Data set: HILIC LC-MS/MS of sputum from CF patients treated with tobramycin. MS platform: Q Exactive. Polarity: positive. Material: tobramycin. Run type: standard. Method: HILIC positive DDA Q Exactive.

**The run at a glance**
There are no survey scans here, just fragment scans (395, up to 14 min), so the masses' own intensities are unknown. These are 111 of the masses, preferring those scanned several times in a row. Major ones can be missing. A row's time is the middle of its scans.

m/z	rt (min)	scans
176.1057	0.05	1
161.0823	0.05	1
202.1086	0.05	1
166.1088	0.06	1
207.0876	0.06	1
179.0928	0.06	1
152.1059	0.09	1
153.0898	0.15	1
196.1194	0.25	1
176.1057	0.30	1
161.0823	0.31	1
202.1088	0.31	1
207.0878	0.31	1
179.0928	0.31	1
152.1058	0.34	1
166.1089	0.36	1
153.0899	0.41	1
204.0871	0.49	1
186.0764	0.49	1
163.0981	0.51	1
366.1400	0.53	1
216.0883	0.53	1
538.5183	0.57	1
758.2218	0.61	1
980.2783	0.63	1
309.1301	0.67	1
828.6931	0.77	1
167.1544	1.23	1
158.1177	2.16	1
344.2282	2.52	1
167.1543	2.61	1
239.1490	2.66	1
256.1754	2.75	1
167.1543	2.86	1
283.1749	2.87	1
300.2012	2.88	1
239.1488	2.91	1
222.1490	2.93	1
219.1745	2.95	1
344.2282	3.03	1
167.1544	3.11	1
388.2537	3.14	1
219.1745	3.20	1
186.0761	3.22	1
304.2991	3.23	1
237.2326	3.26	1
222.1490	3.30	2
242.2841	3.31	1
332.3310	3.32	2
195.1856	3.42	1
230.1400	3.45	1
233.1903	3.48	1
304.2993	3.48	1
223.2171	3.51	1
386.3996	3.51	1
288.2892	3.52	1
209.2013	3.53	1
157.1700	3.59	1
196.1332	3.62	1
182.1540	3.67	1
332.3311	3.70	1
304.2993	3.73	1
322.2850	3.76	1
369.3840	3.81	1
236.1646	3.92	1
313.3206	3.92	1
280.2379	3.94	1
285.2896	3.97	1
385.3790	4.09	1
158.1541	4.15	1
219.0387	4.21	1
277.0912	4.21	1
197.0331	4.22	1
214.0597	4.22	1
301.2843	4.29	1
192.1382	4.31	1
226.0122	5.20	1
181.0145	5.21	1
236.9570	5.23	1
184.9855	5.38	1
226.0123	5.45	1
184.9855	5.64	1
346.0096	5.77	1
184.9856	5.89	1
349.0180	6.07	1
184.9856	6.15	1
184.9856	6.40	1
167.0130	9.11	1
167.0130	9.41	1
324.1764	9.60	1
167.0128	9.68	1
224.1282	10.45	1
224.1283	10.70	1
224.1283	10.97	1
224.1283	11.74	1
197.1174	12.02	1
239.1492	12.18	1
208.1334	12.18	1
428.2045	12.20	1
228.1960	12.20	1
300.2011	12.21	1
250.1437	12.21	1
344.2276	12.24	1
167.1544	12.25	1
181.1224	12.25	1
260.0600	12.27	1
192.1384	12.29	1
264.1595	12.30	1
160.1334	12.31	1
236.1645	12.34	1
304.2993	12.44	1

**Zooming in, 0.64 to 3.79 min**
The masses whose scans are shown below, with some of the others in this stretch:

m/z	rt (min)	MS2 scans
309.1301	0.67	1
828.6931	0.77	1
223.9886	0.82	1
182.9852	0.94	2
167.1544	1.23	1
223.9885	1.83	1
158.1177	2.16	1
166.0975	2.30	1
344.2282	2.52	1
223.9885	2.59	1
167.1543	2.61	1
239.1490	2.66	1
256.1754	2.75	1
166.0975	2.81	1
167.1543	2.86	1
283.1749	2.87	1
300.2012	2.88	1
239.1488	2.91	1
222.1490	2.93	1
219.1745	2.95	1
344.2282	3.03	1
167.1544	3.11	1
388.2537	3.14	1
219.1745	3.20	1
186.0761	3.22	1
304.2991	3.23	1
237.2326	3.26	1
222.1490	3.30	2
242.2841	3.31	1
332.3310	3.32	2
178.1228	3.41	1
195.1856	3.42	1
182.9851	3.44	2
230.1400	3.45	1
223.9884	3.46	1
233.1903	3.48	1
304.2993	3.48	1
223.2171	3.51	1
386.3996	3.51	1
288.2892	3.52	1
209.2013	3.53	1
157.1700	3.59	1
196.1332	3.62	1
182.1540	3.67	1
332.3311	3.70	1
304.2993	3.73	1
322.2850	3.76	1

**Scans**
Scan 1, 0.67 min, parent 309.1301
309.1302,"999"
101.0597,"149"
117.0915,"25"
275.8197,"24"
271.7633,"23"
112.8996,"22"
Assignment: Small ions: 117.0915 C6H13O2+, 101.0597 C5H9O2+.

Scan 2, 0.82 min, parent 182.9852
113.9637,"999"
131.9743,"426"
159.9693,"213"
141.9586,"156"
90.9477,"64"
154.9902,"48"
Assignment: Likely inorganic or metal-containing ion.

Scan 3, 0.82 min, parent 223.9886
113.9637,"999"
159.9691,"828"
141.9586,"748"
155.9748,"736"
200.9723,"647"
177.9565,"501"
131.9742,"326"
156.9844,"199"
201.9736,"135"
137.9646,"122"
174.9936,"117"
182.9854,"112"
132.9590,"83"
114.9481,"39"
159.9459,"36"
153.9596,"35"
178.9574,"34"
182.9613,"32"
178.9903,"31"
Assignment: Likely inorganic or metal-containing ion.

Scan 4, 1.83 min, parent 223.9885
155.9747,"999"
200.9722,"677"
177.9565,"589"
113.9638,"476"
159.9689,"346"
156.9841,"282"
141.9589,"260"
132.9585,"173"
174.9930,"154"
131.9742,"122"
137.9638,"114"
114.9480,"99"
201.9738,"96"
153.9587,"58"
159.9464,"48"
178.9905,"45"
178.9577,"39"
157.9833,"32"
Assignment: Likely inorganic or metal-containing ion.

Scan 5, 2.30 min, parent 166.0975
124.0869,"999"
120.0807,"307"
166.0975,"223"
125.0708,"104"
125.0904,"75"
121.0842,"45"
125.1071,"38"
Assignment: Likely formula C8H11N3O ([M+H]+, ion C8H12N3O+).
Peak formulas, by exact mass:
- 124.0869 = C6H10N3+
- 125.0708 = C6H9N2O+
- 166.0975 = precursor

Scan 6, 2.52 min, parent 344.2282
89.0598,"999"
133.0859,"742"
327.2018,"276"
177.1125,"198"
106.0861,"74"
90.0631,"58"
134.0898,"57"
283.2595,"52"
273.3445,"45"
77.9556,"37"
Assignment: [M+NH4]+ of C14H30O8; best candidate, uncertain: heptaethylene glycol, OCCOCCOCCOCCOCCOCCOCCO.
Peak formulas, by exact mass:
- 89.0598 = C4H9O2+
- 133.0859 = C6H13O3+
- 177.1125 = C8H17O4+
- 327.2018 = C14H31O8+
Possible structures for C14H30O8 [M+NH4]+ (probability):
- 0.66 heptaethylene glycol, OCCOCCOCCOCCOCCOCCOCCO
- 0.34 not listed

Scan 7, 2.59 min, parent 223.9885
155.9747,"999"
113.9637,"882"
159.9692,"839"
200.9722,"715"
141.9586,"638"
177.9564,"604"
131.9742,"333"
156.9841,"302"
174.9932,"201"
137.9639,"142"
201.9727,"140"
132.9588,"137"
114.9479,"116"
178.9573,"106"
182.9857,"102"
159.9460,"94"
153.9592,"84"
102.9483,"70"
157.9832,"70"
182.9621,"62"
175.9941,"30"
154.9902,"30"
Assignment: Likely inorganic or metal-containing ion.

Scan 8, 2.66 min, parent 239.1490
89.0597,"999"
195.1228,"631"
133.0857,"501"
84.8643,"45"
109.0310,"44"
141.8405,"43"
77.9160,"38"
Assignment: Likely pentaethylene glycol, OCCOCCOCCOCCOCCO or a close isomer (C10H22O6, [M+H]+). Likely class: Organooxygen compounds.
Peak formulas, by exact mass:
- 89.0597 = C4H9O2+
- 133.0857 = C6H13O3+
- 195.1228 = C8H19O5+
Possible structures for C10H22O6 [M+H]+ (probability):
- 0.45 pentaethylene glycol, OCCOCCOCCOCCOCCO
- 0.55 not listed

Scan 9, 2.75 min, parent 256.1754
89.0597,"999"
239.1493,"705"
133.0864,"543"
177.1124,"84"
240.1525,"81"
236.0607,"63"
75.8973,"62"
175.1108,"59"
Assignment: Likely pentaethylene glycol, OCCOCCOCCOCCOCCO or a close isomer (C10H22O6, [M+NH4]+). Likely class: Organooxygen compounds.
Peak formulas, by exact mass:
- 89.0597 = C4H9O2+
- 133.0864 = C6H13O3+
- 177.1124 = C8H17O4+
- 239.1493 = C10H23O6+
Possible structures for C10H22O6 [M+NH4]+ (probability):
- 0.45 pentaethylene glycol, OCCOCCOCCOCCOCCO
- 0.55 not listed

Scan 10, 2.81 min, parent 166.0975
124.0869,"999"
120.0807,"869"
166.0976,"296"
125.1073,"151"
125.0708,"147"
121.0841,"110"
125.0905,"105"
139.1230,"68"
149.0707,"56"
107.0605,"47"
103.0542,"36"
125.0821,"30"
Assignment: Likely formula C8H11N3O ([M+H]+, ion C8H12N3O+).

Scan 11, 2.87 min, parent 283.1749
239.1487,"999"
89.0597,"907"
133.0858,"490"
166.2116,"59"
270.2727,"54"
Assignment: Likely Hexaethylene glycol, OCCOCCOCCOCCOCCOCCO (C12H26O7, [M+H]+). Likely class: Organooxygen compounds.
Peak formulas, by exact mass:
- 89.0597 = C4H9O2+ (piece *CCOCCO)
- 133.0858 = C6H13O3+ (piece *CCOCCOCCO)
- 239.1487 = C10H23O6+
Possible structures for C12H26O7 [M+H]+ (probability):
- 0.72 Hexaethylene glycol, OCCOCCOCCOCCOCCOCCO
- 0.28 not listed

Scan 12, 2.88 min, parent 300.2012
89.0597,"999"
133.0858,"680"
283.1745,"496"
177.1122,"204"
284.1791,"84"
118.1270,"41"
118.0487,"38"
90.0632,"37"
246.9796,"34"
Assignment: Elutes with scan 11, and the two masses fit one molecule, C12H26O7, as [M+H]+ there and [M+NH4]+ here. Likely Hexaethylene glycol, OCCOCCOCCOCCOCCOCCO (C12H26O7, [M+NH4]+). Likely class: Organooxygen compounds.
Peak formulas, by exact mass:
- 89.0597 = C4H9O2+ (piece *CCOCCO)
- 133.0858 = C6H13O3+ (piece *CCOCCOCCO)
- 283.1745 = C12H27O7+
Possible structures for C12H26O7 [M+NH4]+ (probability):
- 0.72 Hexaethylene glycol, OCCOCCOCCOCCOCCOCCO
- 0.28 not listed

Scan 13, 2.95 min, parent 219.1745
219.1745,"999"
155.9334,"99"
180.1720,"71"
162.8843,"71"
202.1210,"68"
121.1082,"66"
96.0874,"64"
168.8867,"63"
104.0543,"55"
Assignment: The ion is C15H23O+. A better scan would help confirm this.

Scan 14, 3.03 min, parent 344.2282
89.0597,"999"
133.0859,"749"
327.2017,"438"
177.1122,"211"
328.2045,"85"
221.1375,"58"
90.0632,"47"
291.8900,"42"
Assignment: [M+NH4]+ of C14H30O8; best candidate, uncertain: heptaethylene glycol, OCCOCCOCCOCCOCCOCCOCCO.
Peak formulas, by exact mass:
- 89.0597 = C4H9O2+
- 133.0859 = C6H13O3+
- 177.1122 = C8H17O4+
- 327.2017 = C14H31O8+
Possible structures for C14H30O8 [M+NH4]+ (probability):
- 0.67 heptaethylene glycol, OCCOCCOCCOCCOCCOCCOCCO
- 0.33 not listed

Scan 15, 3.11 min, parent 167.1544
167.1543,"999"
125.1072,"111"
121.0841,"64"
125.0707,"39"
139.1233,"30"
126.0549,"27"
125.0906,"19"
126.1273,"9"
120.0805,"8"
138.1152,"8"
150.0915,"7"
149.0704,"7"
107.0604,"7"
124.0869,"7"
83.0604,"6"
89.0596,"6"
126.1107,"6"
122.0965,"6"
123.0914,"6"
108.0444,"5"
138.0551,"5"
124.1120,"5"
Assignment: The ion is C10H19N2+.

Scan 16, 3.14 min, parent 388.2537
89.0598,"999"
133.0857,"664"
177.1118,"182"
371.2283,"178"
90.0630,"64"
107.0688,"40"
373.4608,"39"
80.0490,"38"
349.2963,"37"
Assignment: [M+NH4]+ of C16H34O9; best candidate, uncertain: Octaethylene glycol, OCCOCCOCCOCCOCCOCCOCCOCCO. Likely class: Organooxygen compounds.
Peak formulas, by exact mass:
- 89.0598 = C4H9O2+
- 133.0857 = C6H13O3+
- 177.1118 = C8H17O4+
- 371.2283 = C16H35O9+
Possible structures for C16H34O9 [M+NH4]+ (probability):
- 0.70 Octaethylene glycol, OCCOCCOCCOCCOCCOCCOCCOCCO
- 0.30 not listed

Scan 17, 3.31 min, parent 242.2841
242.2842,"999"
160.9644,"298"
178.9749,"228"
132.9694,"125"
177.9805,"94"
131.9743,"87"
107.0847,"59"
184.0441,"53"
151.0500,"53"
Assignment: The ion is C16H36N+. A better scan would help confirm this.

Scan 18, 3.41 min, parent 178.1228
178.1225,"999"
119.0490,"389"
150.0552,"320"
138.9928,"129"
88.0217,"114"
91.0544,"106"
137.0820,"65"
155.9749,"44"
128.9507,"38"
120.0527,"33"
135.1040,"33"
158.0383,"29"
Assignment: The ion is C11H16NO+.

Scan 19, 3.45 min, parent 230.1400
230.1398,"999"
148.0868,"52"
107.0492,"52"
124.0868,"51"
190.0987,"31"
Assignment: Tentative composition C12H16N5+.
Peak formulas, by exact mass:
- 124.0868 = C6H10N3+
- 148.0868 = C8H10N3+
- 230.1398 = precursor

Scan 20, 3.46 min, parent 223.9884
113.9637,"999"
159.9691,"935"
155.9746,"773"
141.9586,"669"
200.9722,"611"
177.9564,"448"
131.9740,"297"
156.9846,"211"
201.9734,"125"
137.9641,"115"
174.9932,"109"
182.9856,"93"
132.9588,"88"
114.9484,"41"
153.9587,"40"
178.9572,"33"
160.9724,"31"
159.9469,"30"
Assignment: Likely inorganic or metal-containing ion.

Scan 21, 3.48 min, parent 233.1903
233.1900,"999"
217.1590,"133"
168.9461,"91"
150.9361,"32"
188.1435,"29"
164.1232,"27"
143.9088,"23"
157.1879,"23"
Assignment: The ion is C16H25O+. A better scan would help confirm this.

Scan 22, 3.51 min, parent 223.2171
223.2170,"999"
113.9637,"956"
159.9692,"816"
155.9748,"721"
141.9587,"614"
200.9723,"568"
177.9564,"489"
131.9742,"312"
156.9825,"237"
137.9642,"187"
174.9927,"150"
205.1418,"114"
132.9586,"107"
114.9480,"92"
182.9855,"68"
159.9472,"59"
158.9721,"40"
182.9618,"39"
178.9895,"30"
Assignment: Tentative composition C14H27N2+. This ion alone may not settle the call. Much of the strong signal is not assigned to this ion.

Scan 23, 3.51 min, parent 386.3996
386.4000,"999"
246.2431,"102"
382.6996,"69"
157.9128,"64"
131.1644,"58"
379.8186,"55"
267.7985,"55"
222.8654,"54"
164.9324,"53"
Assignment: The ion is C24H52NO2+.

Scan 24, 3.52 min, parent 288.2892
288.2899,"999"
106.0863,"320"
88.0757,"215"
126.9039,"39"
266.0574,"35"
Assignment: The ion is C17H38NO2+.
Peak formulas, by exact mass:
- 88.0757 = C4H10NO+
- 106.0863 = C4H12NO2+
- 288.2899 = precursor

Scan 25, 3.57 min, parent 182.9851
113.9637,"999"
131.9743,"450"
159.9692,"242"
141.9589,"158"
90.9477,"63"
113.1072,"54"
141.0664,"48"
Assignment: Likely inorganic or metal-containing ion.

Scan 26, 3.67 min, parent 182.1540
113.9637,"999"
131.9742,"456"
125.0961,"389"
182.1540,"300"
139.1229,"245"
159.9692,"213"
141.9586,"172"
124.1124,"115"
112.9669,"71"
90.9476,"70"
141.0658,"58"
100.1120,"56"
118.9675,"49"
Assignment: Likely formula C11H19NO ([M+H]+, ion C11H20NO+). Much of the strong signal is not assigned to this ion.

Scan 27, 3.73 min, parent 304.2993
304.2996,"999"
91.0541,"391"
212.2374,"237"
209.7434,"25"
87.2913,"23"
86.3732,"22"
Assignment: [M]+ of C21H38N: Benzododecinium, CCCCCCCCCCCC[N+](C)(C)Cc1ccccc1, or an isomer much like it. Likely class: Benzene and substituted derivatives.
Peak formulas, by exact mass:
- 91.0541 = C7H7+
- 212.2374 = C14H30N+
- 304.2996 = precursor

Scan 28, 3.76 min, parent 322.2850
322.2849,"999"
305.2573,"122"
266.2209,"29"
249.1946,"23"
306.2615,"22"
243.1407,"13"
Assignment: The ion is C19H36N3O+. A better scan would help confirm this.

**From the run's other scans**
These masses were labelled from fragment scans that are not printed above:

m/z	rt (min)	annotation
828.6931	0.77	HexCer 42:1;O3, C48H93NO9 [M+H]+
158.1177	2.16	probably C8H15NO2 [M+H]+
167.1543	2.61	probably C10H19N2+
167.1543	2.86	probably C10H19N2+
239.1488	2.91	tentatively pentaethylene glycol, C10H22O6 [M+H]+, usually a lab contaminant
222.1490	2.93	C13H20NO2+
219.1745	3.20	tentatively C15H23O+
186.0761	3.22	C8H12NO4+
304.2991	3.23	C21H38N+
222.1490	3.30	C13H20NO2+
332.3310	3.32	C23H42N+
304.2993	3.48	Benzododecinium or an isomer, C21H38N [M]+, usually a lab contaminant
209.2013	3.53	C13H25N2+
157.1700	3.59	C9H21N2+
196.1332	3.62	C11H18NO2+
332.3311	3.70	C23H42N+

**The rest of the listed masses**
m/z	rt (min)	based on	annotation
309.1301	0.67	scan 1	unknown
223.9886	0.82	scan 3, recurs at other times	probably an inorganic or metal-containing ion (perhaps background, or a peak's tail)
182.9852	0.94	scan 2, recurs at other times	probably an inorganic or metal-containing ion (perhaps background, or a peak's tail)
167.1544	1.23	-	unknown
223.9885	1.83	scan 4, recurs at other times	probably an inorganic or metal-containing ion (perhaps background, or a peak's tail)
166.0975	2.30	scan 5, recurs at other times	probably C8H11N3O [M+H]+ (perhaps background, or a peak's tail)
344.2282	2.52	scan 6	tentatively heptaethylene glycol, C14H30O8 [M+NH4]+, usually a lab contaminant
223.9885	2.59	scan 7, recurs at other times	probably an inorganic or metal-containing ion (perhaps background, or a peak's tail)
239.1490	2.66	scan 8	likely pentaethylene glycol or an isomer, C10H22O6 [M+H]+, usually a lab contaminant
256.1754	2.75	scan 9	likely pentaethylene glycol or an isomer, C10H22O6 [M+NH4]+, usually a lab contaminant
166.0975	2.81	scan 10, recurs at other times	probably C8H11N3O [M+H]+ (perhaps background, or a peak's tail)
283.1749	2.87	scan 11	likely Hexaethylene glycol, C12H26O7 [M+H]+, usually a lab contaminant
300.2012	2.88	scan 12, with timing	probably [M+NH4]+ of the molecule that gives 283.1749 (likely Hexaethylene glycol), usually a lab contaminant
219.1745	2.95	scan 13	probably C15H23O+
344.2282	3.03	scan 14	tentatively heptaethylene glycol, C14H30O8 [M+NH4]+, usually a lab contaminant
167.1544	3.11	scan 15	probably C10H19N2+
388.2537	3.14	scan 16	tentatively Octaethylene glycol, C16H34O9 [M+NH4]+, usually a lab contaminant
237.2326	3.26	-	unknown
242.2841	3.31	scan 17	probably C16H36N+
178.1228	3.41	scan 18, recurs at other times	probably C11H16NO+ (perhaps background, or a peak's tail)
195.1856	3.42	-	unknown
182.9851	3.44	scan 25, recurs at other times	probably an inorganic or metal-containing ion (perhaps background, or a peak's tail)
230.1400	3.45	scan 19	tentatively C12H16N5+
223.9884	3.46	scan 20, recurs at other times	probably an inorganic or metal-containing ion (perhaps background, or a peak's tail)
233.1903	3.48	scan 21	probably C16H25O+
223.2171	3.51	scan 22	tentatively C14H27N2+ (the spectrum may be mixed)
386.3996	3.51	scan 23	probably C24H52NO2+
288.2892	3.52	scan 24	C17H38NO2+
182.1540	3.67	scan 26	probably C11H19NO [M+H]+ (the spectrum may be mixed)
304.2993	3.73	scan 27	Benzododecinium or an isomer, C21H38N [M]+, usually a lab contaminant
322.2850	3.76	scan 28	probably C19H36N3O+

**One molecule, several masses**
- At 2.87 min, 2 masses probably come from one molecule, likely Hexaethylene glycol (C12H26O7), usually a lab contaminant: 283.1749 [M+H]+ and 300.2012 [M+NH4]+.